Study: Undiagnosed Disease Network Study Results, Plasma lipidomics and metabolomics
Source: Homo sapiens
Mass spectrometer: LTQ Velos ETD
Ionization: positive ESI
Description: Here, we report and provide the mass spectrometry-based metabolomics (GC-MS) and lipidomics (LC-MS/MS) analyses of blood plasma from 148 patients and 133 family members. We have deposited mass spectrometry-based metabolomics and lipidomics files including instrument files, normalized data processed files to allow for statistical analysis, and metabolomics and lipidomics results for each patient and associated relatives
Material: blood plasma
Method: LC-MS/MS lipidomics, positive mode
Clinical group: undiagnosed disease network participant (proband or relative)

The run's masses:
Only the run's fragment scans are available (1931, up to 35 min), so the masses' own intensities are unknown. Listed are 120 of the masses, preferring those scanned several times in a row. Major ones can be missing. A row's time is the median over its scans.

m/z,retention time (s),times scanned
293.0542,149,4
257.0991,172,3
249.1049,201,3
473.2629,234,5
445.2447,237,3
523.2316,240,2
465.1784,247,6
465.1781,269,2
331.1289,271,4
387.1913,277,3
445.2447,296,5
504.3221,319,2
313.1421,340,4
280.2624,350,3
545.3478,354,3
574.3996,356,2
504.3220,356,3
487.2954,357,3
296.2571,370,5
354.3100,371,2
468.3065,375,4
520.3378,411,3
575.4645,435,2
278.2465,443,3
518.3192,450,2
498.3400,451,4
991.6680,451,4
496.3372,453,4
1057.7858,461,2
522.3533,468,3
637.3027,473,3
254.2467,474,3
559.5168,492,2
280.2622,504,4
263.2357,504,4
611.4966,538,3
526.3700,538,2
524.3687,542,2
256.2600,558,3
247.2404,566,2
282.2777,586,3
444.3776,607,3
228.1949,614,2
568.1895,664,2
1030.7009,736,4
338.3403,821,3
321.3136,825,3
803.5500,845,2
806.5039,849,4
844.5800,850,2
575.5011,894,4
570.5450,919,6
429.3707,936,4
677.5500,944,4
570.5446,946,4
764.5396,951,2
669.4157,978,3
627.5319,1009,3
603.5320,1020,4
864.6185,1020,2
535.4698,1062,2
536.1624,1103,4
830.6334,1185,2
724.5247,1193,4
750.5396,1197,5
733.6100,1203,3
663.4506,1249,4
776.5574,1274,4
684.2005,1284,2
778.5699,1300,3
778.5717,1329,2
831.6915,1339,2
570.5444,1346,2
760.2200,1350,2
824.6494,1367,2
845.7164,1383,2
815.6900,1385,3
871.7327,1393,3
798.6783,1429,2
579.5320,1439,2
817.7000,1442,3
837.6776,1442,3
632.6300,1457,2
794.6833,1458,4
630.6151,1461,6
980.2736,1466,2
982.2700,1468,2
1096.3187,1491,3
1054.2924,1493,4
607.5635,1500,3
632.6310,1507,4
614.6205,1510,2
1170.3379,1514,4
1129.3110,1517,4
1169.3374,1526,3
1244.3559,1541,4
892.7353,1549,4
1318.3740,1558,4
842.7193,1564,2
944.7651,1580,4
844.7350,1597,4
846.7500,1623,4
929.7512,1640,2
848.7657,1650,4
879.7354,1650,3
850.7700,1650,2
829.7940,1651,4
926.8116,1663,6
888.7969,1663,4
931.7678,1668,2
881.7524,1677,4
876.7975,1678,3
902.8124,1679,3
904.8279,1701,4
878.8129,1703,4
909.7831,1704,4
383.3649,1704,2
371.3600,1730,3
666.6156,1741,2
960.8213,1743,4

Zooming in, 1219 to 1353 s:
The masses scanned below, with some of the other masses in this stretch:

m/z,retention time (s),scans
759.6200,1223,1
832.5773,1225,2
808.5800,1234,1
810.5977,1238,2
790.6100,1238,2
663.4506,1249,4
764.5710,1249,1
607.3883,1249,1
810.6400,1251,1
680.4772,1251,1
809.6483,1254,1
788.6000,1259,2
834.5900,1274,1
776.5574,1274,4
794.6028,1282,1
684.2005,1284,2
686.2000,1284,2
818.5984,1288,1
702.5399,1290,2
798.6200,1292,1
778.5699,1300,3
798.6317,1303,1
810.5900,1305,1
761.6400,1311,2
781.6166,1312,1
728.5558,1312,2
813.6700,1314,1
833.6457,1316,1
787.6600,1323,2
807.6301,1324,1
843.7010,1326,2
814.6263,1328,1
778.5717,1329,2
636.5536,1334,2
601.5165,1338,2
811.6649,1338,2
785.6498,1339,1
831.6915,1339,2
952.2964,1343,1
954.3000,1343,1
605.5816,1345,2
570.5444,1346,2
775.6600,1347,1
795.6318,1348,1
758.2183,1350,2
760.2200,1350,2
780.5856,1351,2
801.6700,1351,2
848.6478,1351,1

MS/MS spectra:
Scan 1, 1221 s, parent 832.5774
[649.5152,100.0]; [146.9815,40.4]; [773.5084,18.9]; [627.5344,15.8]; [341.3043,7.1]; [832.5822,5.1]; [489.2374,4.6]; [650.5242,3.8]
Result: Tentatively the lipid PC 38:4 (C46H84NO8P, [M+Na]+). (p = 0.50).
Peak assignments:
- 146.9815 C2H5NaO4P+
- 341.3043 C21H41O3+
- 489.2374 C25H39NaO6P+
- 627.5344 C41H71O4+
- 773.5084 C43H75NaO8P+
- 832.5822 precursor

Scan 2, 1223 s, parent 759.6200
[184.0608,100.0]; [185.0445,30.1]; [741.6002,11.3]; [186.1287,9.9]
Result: Tentative composition C46H83N2O6+. (p = 0.81).
Peak assignments:
- 184.0608 C8H10NO4+
- 185.0445 C8H9O5+

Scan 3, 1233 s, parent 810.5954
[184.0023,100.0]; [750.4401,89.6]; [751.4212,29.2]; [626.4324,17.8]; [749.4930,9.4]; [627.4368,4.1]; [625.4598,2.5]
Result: Likely the lipid PC 38:4 (C46H84NO8P, [M+H]+). Some main peaks are unassigned, so the spectrum may be mixed.

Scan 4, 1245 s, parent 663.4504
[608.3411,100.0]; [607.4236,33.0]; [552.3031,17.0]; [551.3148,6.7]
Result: Composition C42H64O4P+; not identified further. A better scan would help confirm this. Some main peaks are unassigned, so the spectrum may be mixed.

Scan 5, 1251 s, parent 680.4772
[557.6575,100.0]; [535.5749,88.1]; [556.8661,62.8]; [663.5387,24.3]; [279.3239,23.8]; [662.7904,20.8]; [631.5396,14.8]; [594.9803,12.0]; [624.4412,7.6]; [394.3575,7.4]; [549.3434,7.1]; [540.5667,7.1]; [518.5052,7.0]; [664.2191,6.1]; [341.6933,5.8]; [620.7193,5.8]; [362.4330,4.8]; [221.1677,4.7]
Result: Composition C42H67NO4P+; not identified further. Another ion of the same compound would help confirm this. Some main peaks are unassigned, so the spectrum may be mixed.

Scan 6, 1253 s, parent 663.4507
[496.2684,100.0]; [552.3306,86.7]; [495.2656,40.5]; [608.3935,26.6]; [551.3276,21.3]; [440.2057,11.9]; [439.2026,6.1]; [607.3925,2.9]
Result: [M+H]+ of C42H63O4P, probably Tris(2,4-di-tert-butylphenyl)phosphate, CC(C)(C)c1ccc(OP(=O)(Oc2ccc(C(C)(C)C)cc2C(C)(C)C)Oc2ccc(C(C)(C)C)cc2C(C)(C)C)c(C(C)(C)C)c1. Some main peaks are unassigned, so the spectrum may be mixed.

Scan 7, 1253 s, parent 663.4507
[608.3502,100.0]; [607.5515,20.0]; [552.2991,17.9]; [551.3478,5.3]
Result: Composition C42H64O4P+; not identified further. A better scan would help confirm this. Some main peaks are unassigned, so the spectrum may be mixed.

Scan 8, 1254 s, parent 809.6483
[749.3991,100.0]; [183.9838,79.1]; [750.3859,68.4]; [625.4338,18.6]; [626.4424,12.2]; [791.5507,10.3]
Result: Tentative composition C47H90N2O6P+. A better scan would help confirm this. Some main peaks are unassigned, so the spectrum may be mixed.

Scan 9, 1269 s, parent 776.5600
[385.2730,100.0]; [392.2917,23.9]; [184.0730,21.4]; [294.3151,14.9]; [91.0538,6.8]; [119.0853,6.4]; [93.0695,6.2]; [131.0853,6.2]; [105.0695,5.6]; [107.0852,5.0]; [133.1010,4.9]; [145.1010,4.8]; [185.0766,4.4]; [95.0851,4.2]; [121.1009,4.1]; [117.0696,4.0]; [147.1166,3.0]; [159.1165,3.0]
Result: Small ions: 131.0853 C10H11+, 119.0853 C9H11+, 105.0695 C8H9+, 93.0695 C7H9+, 91.0538 C7H7+. Formula: undetermined. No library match.

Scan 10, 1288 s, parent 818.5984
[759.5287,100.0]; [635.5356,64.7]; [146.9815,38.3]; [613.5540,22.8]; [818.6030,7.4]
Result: C46H86NNaO7P+; most likely C46H86NO7P as [M+Na]+. No structure assigned. (p = 0.99). Class: Glycerophospholipids.
Peak assignments:
- 146.9815 C2H5NaO4P+
- 613.5540 C41H73O3+
- 759.5287 C43H77NaO7P+
- 818.6030 precursor

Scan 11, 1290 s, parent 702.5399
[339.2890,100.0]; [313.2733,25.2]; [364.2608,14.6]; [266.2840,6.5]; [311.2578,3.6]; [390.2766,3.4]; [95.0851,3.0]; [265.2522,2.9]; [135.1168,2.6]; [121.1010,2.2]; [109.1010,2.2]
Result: C39H77NO7P+; most likely C39H76NO7P as [M+H]+. No structure assigned. (p = 0.99). Class: Glycerophospholipids.
Peak assignments:
- 266.2840 C18H36N+
- 313.2733 C19H37O3+
- 339.2890 C21H39O3+
- 364.2608 C18H39NO4P+

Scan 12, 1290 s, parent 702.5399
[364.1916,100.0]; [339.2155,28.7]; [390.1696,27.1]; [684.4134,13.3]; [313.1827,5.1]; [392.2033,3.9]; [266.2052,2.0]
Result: Tentative composition C39H77NO7P+.

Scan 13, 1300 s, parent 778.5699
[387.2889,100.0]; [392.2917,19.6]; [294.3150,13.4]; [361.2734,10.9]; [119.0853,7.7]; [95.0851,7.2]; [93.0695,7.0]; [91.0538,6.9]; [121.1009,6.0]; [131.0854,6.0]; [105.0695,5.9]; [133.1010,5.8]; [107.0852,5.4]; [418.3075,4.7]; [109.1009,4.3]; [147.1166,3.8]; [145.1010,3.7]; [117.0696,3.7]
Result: Composition C45H81NO7P+; not identified further. (p = 1.00). Class: Glycerophospholipids.
Peak assignments:
- 91.0538 C7H7+
- 93.0695 C7H9+
- 95.0851 C7H11+
- 105.0695 C8H9+
- 107.0852 C8H11+
- 109.1009 C8H13+
- 119.0853 C9H11+
- 121.1009 C9H13+
- 131.0854 C10H11+
- 133.1010 C10H13+
- 294.3150 C20H40N+
- 361.2734 C23H37O3+
- 387.2889 C25H39O3+
- 392.2917 C20H43NO4P+
- 418.3075 C22H45NO4P+

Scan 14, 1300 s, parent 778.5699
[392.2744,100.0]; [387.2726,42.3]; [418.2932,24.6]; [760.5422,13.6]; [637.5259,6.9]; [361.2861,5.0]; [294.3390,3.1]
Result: Tentative composition C45H81NO7P+. A better scan would help confirm this.

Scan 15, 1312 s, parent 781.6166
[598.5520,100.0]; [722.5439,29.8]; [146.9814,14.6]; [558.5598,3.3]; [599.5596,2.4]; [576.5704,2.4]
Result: C43H87N2NaO6P+; most likely C43H87N2O6P as [M+Na]+. No structure assigned. (p = 0.95). Class: Sphingolipids.
Peak assignments:
- 146.9814 C2H5NaO4P+
- 722.5439 C40H78NNaO6P+

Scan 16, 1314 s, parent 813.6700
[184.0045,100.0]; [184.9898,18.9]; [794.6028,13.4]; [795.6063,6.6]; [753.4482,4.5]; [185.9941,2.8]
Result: Tentative composition C47H92N2O6P+. The selected precursor is its M+2 isotope peak.

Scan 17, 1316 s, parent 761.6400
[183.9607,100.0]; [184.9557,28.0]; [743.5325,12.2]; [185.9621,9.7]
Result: Tentative composition C43H88N2O6P+. The selected precursor is its M+2 isotope peak.

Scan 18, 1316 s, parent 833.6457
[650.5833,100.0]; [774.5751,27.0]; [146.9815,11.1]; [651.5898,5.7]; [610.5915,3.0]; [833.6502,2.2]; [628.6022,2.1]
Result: C47H91N2NaO6P+; most likely C47H91N2O6P as [M+Na]+. No structure assigned. (p = 1.00). Class: Sphingolipids.
Peak assignments:
- 146.9815 C2H5NaO4P+
- 774.5751 C44H82NNaO6P+
- 833.6502 precursor

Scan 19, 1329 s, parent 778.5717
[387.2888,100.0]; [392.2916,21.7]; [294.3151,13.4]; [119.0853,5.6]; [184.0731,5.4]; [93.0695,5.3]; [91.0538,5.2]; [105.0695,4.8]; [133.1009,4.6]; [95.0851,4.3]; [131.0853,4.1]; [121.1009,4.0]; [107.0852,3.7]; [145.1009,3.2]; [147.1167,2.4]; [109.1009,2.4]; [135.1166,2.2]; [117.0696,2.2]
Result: Composition C45H81NO7P+; not identified further. (p = 1.00). Class: Glycerophospholipids.
Peak assignments:
- 91.0538 C7H7+
- 93.0695 C7H9+
- 95.0851 C7H11+
- 105.0695 C8H9+
- 119.0853 C9H11+
- 121.1009 C9H13+
- 131.0853 C10H11+
- 133.1009 C10H13+
- 184.0731 C5H15NO4P+
- 294.3151 C20H40N+
- 387.2888 C25H39O3+
- 392.2916 C20H43NO4P+

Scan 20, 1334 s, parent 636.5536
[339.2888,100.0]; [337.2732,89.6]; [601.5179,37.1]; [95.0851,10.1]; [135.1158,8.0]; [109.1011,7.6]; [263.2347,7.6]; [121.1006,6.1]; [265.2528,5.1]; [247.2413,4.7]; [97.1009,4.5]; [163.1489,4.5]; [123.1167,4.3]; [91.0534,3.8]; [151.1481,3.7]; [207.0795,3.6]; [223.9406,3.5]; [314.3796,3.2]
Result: The fragments point to diacylglycerol: DG 18:1_18:2, C39H70O5, [M+NH4]+.
Peak assignments:
- 95.0851 C7H11+
- 97.1009 C7H13+
- 109.1011 C8H13+
- 121.1006 C9H13+
- 123.1167 C9H15+
- 135.1158 C10H15+
- 247.2413 C18H31+
- 265.2528 C18H33O+
- 337.2732 C21H37O3+
- 339.2888 C21H39O3+
- 601.5179 C39H69O4+

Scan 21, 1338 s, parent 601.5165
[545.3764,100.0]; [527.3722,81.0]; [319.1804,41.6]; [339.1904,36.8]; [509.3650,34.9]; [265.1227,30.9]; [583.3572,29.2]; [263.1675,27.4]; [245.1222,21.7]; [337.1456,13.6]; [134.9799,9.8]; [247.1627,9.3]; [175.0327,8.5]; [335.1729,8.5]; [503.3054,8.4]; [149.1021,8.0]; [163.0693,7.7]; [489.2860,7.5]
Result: Elutes with scan 20, and together they fit one molecule, C39H70O5, as [M+NH4]+ there and [M+H-H2O]+ here. So this ion is probably C39H69O4+.

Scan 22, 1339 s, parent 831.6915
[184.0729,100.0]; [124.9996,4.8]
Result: C47H96N2O7P+; most likely C47H95N2O7P as [M+H]+. No structure assigned. (p = 0.83).
Peak assignments:
- 124.9996 C2H6O4P+
- 184.0729 C5H15NO4P+

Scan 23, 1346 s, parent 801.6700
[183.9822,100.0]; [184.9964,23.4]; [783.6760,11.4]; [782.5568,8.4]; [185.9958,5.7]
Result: Tentative composition C46H92N2O6P+. The selected precursor is its M+2 isotope peak.

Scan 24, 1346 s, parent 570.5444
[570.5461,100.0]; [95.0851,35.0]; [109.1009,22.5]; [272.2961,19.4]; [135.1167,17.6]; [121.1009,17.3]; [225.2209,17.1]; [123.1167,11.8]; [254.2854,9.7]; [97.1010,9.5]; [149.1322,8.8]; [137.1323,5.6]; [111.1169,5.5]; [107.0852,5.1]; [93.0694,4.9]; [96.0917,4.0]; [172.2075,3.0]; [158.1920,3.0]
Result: Small ions: 149.1322 C11H17+, 137.1323 C10H17+, 135.1167 C10H15+, 123.1167 C9H15+, 121.1009 C9H13+, 111.1169 C8H15+, 109.1009 C8H13+, 107.0852 C8H11+, 97.1010 C7H13+, 95.0851 C7H11+, 93.0694 C7H9+. Formula: undetermined. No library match.

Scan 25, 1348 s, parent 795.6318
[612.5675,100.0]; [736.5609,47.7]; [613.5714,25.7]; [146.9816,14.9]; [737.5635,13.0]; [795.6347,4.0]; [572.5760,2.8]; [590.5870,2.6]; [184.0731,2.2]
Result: C44H89N2NaO6P+; most likely C44H89N2O6P as [M+Na]+. No structure assigned. (p = 0.78). Class: Sphingolipids.
Peak assignments:
- 146.9816 C2H5NaO4P+
- 736.5609 C41H80NNaO6P+
- 795.6347 precursor

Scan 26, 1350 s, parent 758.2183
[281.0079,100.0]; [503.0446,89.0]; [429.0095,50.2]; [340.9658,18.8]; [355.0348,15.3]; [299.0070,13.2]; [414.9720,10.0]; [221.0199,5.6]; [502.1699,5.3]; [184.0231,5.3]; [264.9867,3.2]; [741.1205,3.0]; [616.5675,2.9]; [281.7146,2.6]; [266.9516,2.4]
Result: Reads as siloxane background ion. A better scan would help confirm this. (p = 0.93)

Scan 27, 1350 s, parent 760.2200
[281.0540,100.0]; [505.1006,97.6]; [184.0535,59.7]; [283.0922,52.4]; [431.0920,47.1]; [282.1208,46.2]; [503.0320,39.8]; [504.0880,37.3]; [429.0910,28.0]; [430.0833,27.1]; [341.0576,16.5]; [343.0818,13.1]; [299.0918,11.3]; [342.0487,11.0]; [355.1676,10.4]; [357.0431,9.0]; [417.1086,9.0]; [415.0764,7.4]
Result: Reads as siloxane background ion. A better scan would help confirm this. (p = 0.93)

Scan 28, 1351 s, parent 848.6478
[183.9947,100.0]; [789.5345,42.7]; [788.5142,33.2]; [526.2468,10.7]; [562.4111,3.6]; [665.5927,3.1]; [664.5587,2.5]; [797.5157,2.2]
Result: Tentative composition C50H91NO7P+. A better scan would help confirm this. (p = 0.69)

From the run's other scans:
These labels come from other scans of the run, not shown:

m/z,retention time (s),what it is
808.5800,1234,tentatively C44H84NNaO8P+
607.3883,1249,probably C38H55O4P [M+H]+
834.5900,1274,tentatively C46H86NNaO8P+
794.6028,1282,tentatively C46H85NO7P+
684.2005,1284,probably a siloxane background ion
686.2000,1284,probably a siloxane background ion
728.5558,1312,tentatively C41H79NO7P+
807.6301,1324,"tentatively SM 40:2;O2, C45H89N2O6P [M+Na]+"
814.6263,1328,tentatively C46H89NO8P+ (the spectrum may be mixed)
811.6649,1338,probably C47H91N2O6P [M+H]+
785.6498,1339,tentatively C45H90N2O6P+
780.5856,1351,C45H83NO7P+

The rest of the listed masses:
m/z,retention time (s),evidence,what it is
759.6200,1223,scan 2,tentatively C46H83N2O6+
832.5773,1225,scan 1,"tentatively PC 38:4, C46H84NO8P [M+Na]+"
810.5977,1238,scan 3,"likely PC 38:4, C46H84NO8P [M+H]+ (the spectrum may be mixed)"
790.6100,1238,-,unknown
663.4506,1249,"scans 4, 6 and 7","likely Tris(2,4-di-tert-butylphenyl)phosphate, C42H63O4P [M+H]+ (the spectrum may be mixed), usually a lab contaminant"
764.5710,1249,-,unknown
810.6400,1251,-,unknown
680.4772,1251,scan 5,probably C42H67NO4P+ (the spectrum may be mixed)
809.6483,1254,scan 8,tentatively C47H90N2O6P+ (the spectrum may be mixed)
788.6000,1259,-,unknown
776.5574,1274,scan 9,unknown
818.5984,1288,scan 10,probably C46H86NO7P [M+Na]+
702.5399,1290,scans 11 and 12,probably C39H76NO7P [M+H]+
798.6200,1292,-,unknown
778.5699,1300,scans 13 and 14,C45H81NO7P+
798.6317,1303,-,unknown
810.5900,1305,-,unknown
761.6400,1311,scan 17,perhaps an isotope peak of C43H88N2O6P+
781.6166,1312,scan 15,probably C43H87N2O6P [M+Na]+
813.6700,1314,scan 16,perhaps an isotope peak of C47H92N2O6P+
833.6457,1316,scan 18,probably C47H91N2O6P [M+Na]+
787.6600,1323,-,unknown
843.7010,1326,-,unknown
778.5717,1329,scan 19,C45H81NO7P+
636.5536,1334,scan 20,"DG 18:1_18:2, C39H70O5 [M+NH4]+"
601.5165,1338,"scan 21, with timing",probably [M+H-H2O]+ of the molecule that gives 636.5536 (DG 18:1_18:2)
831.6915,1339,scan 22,probably C47H95N2O7P [M+H]+
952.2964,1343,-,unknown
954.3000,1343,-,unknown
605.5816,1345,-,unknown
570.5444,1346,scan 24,unknown
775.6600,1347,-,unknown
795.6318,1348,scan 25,probably C44H89N2O6P [M+Na]+
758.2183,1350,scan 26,probably a siloxane background ion
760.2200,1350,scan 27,probably a siloxane background ion
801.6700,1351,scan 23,perhaps an isotope peak of C46H92N2O6P+
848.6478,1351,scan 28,tentatively C50H91NO7P+

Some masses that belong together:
- At 1334 s, 2 masses probably come from one molecule, DG 18:1_18:2 (C39H70O5): 636.5536 [M+NH4]+ and 601.5165 [M+H-H2O]+.